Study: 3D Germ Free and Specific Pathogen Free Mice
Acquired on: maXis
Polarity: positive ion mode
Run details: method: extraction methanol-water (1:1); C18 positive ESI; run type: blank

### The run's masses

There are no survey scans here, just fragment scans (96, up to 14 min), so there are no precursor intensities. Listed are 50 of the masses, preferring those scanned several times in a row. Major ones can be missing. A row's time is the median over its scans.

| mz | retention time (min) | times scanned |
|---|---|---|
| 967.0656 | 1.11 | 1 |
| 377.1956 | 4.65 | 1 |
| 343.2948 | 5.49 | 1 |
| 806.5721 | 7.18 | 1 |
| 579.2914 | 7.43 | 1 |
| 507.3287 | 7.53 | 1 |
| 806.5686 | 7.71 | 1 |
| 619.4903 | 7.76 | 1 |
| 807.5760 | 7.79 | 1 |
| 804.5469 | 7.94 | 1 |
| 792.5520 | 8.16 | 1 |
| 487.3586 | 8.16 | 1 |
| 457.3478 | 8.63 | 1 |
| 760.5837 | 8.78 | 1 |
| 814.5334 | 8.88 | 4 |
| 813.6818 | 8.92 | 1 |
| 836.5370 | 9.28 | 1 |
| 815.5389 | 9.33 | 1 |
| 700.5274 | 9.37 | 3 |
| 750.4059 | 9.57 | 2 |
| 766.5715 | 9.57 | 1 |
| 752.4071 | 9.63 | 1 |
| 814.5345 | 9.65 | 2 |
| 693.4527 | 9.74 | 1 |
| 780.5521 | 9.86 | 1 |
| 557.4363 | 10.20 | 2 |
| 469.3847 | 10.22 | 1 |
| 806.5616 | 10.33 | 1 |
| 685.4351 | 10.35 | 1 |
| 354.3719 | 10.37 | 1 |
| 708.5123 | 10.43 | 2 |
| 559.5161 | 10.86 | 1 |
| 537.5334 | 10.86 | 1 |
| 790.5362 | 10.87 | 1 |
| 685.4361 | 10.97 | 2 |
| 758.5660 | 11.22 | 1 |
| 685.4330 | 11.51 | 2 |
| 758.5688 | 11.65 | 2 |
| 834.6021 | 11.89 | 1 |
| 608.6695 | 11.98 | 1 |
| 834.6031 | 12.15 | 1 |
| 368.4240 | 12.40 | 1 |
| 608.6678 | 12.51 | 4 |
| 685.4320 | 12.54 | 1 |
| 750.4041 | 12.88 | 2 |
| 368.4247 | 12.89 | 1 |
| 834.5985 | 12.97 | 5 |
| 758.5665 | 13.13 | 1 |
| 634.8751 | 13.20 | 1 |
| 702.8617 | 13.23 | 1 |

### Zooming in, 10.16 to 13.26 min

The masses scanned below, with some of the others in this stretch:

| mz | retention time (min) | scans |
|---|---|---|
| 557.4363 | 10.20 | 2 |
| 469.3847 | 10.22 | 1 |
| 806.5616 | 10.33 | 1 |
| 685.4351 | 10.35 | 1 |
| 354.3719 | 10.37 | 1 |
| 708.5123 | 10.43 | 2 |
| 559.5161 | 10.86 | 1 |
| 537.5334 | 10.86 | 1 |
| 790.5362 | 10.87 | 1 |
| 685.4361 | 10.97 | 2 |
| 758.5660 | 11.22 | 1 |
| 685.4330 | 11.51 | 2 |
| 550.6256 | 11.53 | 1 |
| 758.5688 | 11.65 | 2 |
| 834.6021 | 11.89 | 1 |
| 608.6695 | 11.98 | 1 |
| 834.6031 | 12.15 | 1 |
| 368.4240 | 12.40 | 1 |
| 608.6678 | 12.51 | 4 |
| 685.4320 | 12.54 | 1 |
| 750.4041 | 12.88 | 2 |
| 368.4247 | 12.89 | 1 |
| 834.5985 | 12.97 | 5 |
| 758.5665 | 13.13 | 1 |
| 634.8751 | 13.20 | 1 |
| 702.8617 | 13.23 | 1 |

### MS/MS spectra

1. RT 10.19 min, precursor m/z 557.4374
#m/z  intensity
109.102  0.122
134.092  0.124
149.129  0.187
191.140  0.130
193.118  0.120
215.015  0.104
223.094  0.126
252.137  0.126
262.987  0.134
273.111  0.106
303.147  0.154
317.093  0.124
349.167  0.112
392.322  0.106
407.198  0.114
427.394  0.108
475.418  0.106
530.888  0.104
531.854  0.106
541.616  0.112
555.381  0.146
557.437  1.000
Tentative composition C30H62NaO7+. This ion alone may not settle the call.

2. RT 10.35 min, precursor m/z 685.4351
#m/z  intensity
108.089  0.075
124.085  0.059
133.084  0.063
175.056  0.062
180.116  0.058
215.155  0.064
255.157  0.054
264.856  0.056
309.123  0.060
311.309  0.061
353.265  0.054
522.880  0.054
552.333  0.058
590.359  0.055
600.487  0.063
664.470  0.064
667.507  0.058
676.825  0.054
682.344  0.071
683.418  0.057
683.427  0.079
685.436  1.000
Composition C42H63NaO4P+; not identified further. This ion alone may not settle the call.

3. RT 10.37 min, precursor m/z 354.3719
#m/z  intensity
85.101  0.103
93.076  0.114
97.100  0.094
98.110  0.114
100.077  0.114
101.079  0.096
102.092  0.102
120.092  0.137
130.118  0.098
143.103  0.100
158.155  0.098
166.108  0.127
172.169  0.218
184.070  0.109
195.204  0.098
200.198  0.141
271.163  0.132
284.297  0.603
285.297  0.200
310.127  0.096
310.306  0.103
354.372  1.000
C23H48NO+; most likely C23H47NO as [M+H]+. No structure assigned.

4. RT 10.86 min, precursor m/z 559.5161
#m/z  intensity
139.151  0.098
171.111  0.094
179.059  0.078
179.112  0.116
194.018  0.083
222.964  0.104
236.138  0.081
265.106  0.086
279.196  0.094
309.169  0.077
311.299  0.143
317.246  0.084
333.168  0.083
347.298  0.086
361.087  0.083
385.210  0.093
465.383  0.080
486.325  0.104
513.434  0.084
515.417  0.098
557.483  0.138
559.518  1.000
Composition C34H68N2NaO2+; not identified further. This ion alone may not settle the call.

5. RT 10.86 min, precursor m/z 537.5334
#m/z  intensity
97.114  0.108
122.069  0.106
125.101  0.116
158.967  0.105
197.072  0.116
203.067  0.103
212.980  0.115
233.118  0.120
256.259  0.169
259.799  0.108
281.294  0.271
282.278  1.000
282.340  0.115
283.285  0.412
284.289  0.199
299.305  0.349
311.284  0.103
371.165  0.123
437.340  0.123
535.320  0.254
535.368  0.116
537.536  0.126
Tentative composition C34H69N2O2+.

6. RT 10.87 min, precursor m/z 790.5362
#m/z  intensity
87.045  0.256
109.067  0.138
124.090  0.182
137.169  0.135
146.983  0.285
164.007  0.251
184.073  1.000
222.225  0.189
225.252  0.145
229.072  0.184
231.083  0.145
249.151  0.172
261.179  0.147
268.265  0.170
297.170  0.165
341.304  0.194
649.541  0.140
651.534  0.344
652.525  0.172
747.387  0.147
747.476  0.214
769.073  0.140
Tentative composition C45H77NO8P+.
Assigned peaks: m/z 651.534 C43H71O4+; m/z 341.304 C21H41O3+; m/z 297.170 C16H25O5+; m/z 268.265 C17H34NO+; m/z 249.151 C18H19N+•; m/z 87.045 C4H7O2+

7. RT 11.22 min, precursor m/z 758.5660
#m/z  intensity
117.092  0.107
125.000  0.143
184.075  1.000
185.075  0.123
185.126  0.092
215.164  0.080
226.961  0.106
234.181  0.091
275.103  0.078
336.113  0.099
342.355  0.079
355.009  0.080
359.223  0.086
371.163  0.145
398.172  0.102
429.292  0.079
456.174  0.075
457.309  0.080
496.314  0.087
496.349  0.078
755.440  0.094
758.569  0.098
C42H81NO8P+; most likely C42H80NO8P as [M+H]+. No structure assigned.
Assigned peaks: m/z 758.569 precursor; m/z 457.309 C25H46O5P+; m/z 398.172 C19H29NO6P+; m/z 359.223 C22H31O4+; m/z 275.103 C12H20O5P+; m/z 215.164 C12H23O3+; m/z 125.000 C2H6O4P+; m/z 117.092 C6H13O2+

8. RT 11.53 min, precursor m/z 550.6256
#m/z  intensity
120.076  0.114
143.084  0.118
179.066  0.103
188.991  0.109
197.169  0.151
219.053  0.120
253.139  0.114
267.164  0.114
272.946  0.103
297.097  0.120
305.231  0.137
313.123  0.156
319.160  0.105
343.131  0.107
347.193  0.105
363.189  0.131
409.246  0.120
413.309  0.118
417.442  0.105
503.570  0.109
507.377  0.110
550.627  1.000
Tentative composition C38H80N+. This scan alone may not settle the call. Much of the strong signal is not assigned to this ion.

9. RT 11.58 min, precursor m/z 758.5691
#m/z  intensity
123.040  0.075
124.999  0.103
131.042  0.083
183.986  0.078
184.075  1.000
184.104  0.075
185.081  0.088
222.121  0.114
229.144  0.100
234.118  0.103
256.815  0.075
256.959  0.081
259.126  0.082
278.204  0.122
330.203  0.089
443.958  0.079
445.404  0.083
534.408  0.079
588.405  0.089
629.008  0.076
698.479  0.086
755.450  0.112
C42H81NO8P+; most likely C42H80NO8P as [M+H]+. No structure assigned.
Assigned peaks: m/z 588.405 C31H59NO7P+; m/z 445.404 C30H53O2+; m/z 330.203 C13H33NO6P+; m/z 229.144 C12H21O4+; m/z 185.081 C9H13O4+; m/z 124.999 C2H6O4P+

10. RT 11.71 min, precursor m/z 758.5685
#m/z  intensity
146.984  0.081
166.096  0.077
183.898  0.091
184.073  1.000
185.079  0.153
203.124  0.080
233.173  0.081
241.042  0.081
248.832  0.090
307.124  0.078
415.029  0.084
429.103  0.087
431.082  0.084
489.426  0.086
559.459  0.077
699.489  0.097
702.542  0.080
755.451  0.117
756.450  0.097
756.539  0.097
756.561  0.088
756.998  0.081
C42H81NO8P+; most likely C42H80NO8P as [M+H]+. No structure assigned.
Assigned peaks: m/z 702.542 C39H77NO7P+; m/z 146.984 C4H4O4P+

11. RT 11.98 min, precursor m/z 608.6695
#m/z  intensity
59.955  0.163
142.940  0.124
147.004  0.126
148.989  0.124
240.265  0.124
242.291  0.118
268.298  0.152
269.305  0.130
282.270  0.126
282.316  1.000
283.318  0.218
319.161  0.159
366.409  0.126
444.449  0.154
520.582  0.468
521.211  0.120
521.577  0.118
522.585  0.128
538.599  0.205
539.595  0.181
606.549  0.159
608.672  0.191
Tentative composition C41H86NO+. Much of the strong signal is not assigned to this ion.

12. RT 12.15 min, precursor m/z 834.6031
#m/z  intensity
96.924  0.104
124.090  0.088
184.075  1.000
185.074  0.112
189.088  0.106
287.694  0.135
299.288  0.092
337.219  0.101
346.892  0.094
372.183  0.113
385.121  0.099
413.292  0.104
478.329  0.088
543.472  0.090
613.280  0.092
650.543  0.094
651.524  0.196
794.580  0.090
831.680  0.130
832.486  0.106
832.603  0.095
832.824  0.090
Tentative composition C48H85NO8P+. This scan alone may not settle the call.
Assigned peaks: m/z 478.329 C24H49NO6P+; m/z 372.183 C21H26NO5+

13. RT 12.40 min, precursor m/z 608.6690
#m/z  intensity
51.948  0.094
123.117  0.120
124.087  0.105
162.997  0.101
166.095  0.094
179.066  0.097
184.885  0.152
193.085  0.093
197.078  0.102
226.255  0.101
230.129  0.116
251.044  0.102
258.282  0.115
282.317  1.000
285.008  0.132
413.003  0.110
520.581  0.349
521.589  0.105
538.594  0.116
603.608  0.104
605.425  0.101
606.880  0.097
Tentative composition C41H86NO+.
Assigned peaks: m/z 538.594 C36H76NO+; m/z 520.581 C36H74N+; m/z 282.317 C19H40N+; m/z 123.117 C9H15+

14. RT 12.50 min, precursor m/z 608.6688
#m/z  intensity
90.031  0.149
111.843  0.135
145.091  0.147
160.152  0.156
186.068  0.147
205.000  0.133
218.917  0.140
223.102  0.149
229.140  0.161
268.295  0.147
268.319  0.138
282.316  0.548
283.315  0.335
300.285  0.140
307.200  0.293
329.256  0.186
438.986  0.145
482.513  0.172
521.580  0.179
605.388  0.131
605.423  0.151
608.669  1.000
Tentative composition C41H86NO+. This scan alone may not settle the call. Much of the strong signal is not assigned to this ion.

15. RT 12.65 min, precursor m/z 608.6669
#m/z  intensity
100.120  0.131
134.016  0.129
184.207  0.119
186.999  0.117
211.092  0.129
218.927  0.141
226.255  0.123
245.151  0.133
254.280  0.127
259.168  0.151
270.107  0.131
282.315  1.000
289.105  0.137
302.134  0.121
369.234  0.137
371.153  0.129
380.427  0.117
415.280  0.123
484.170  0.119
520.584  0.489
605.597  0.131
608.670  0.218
Tentative composition C41H86NO+. This scan alone may not settle the call. Much of the strong signal is not assigned to this ion.

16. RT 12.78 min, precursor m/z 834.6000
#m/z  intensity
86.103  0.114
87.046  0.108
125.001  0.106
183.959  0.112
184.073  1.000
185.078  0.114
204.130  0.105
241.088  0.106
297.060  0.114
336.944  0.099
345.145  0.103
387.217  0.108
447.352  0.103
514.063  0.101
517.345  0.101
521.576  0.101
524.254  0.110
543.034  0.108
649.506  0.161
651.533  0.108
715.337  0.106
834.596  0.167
Level 3: PC 40:6 | C48H84NO8P | [M+H]+.
Assigned peaks: m/z 834.596 precursor; m/z 524.254 C27H41O8P+•; m/z 517.345 C31H50O4P+; m/z 447.352 C31H45NO+•; m/z 387.217 C23H31O5+; m/z 345.145 C16H26O6P+

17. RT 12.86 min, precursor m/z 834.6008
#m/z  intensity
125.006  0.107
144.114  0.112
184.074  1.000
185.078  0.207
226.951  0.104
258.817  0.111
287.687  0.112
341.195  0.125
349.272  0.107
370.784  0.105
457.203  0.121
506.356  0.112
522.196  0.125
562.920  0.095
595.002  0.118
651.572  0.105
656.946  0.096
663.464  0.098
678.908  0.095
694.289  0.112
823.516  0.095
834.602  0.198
PC 40:6, C48H84NO8P, [M+H]+; phosphatidylcholine by its class-specific fragments.
Assigned peaks: m/z 834.602 precursor; m/z 349.272 C22H37O3+

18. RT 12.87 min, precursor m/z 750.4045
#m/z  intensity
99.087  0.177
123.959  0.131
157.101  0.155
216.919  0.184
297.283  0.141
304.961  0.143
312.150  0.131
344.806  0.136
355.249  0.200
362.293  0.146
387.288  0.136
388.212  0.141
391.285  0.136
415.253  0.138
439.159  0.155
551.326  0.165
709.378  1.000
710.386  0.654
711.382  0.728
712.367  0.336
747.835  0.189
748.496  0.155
Low-mass fragments fit 157.101 C12H13+.

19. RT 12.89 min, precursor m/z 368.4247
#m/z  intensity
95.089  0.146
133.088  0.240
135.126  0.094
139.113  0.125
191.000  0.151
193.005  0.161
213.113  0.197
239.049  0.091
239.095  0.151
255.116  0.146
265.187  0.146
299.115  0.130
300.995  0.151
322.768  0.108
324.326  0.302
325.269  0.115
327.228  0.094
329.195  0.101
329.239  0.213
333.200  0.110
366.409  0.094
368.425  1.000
Tentative composition C25H54N+. Much of the strong signal is not assigned to this ion.

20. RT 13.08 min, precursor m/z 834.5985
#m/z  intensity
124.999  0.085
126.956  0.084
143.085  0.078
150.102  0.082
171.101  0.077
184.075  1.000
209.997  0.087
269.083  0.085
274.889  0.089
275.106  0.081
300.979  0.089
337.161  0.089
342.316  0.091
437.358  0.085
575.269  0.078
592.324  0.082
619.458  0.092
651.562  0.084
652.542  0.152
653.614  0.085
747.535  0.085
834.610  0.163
Likely the lipid PC 40:6 (C48H84NO8P, [M+H]+).
Assigned peaks: m/z 834.610 precursor; m/z 342.316 C24H40N+; m/z 275.106 C19H15O2+; m/z 171.101 C9H15O3+; m/z 143.085 C11H11+; m/z 124.999 C2H6O4P+

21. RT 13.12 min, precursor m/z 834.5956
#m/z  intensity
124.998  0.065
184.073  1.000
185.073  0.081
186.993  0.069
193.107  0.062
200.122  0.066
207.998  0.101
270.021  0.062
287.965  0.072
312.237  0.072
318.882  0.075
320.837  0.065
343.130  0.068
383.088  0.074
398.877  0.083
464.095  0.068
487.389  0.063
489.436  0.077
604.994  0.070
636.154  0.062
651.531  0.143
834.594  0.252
PC 40:6, C48H84NO8P, [M+H]+; phosphatidylcholine by its class-specific fragments.
Assigned peaks: m/z 834.594 precursor; m/z 487.389 C28H56O4P+; m/z 383.088 C17H20O8P+; m/z 343.130 C16H24O6P+; m/z 193.107 C8H17O5+

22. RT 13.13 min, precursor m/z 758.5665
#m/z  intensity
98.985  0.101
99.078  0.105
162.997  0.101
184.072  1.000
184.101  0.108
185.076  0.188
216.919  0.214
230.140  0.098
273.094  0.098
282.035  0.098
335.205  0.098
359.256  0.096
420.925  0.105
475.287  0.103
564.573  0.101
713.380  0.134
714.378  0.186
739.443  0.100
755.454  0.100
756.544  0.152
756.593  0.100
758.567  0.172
Fragments are those of a phosphatidylcholine. Mass fits PC 34:2, C42H80NO8P, as [M+H]+.
Assigned peaks: m/z 758.567 precursor; m/z 564.573 C37H74NO2+; m/z 230.140 C11H20NO4+

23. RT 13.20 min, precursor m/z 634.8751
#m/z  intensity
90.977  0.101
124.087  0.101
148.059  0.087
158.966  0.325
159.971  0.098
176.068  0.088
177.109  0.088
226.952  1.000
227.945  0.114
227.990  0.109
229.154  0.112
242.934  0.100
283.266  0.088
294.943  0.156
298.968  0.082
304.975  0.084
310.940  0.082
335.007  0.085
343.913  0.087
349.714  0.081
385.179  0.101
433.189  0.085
Reads as salt cluster ion. This scan alone may not settle the call.

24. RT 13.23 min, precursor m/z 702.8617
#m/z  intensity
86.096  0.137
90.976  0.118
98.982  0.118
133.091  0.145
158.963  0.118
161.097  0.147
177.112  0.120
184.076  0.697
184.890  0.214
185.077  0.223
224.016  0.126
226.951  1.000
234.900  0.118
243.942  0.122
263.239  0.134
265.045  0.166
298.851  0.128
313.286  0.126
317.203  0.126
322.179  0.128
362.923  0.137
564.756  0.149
Reads as salt cluster ion. This scan alone may not settle the call.

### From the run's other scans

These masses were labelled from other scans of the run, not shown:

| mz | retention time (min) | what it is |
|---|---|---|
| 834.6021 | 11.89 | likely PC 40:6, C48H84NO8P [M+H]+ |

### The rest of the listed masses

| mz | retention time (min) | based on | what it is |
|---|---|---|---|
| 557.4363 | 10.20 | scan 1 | tentatively C30H62NaO7+ |
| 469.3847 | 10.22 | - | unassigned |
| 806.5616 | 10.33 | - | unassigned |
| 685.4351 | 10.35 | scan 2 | probably C42H63NaO4P+ |
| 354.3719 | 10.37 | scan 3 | probably C23H47NO [M+H]+ |
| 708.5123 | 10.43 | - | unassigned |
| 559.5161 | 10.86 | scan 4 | probably C34H68N2NaO2+ |
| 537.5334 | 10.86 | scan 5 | tentatively C34H69N2O2+ |
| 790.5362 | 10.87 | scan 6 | tentatively C45H77NO8P+ |
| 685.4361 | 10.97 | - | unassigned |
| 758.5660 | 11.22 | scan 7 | probably C42H80NO8P [M+H]+ |
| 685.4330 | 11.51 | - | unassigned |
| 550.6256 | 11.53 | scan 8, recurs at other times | tentatively C38H80N+ (the spectrum may be mixed) (perhaps background, or a peak's tail) |
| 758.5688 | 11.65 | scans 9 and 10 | probably C42H80NO8P [M+H]+ |
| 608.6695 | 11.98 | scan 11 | tentatively C41H86NO+ (the spectrum may be mixed) |
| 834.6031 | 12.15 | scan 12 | tentatively C48H85NO8P+ |
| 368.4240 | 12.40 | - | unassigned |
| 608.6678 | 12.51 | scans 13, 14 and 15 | tentatively C41H86NO+ |
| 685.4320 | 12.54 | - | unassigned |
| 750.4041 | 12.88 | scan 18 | unassigned |
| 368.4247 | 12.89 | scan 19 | tentatively C25H54N+ (the spectrum may be mixed) |
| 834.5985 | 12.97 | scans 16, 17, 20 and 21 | PC 40:6, C48H84NO8P [M+H]+ |
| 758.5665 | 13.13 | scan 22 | PC 34:2, C42H80NO8P [M+H]+ |
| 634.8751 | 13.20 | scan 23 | probably a salt cluster ion |
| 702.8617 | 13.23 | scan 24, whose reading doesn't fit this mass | unassigned |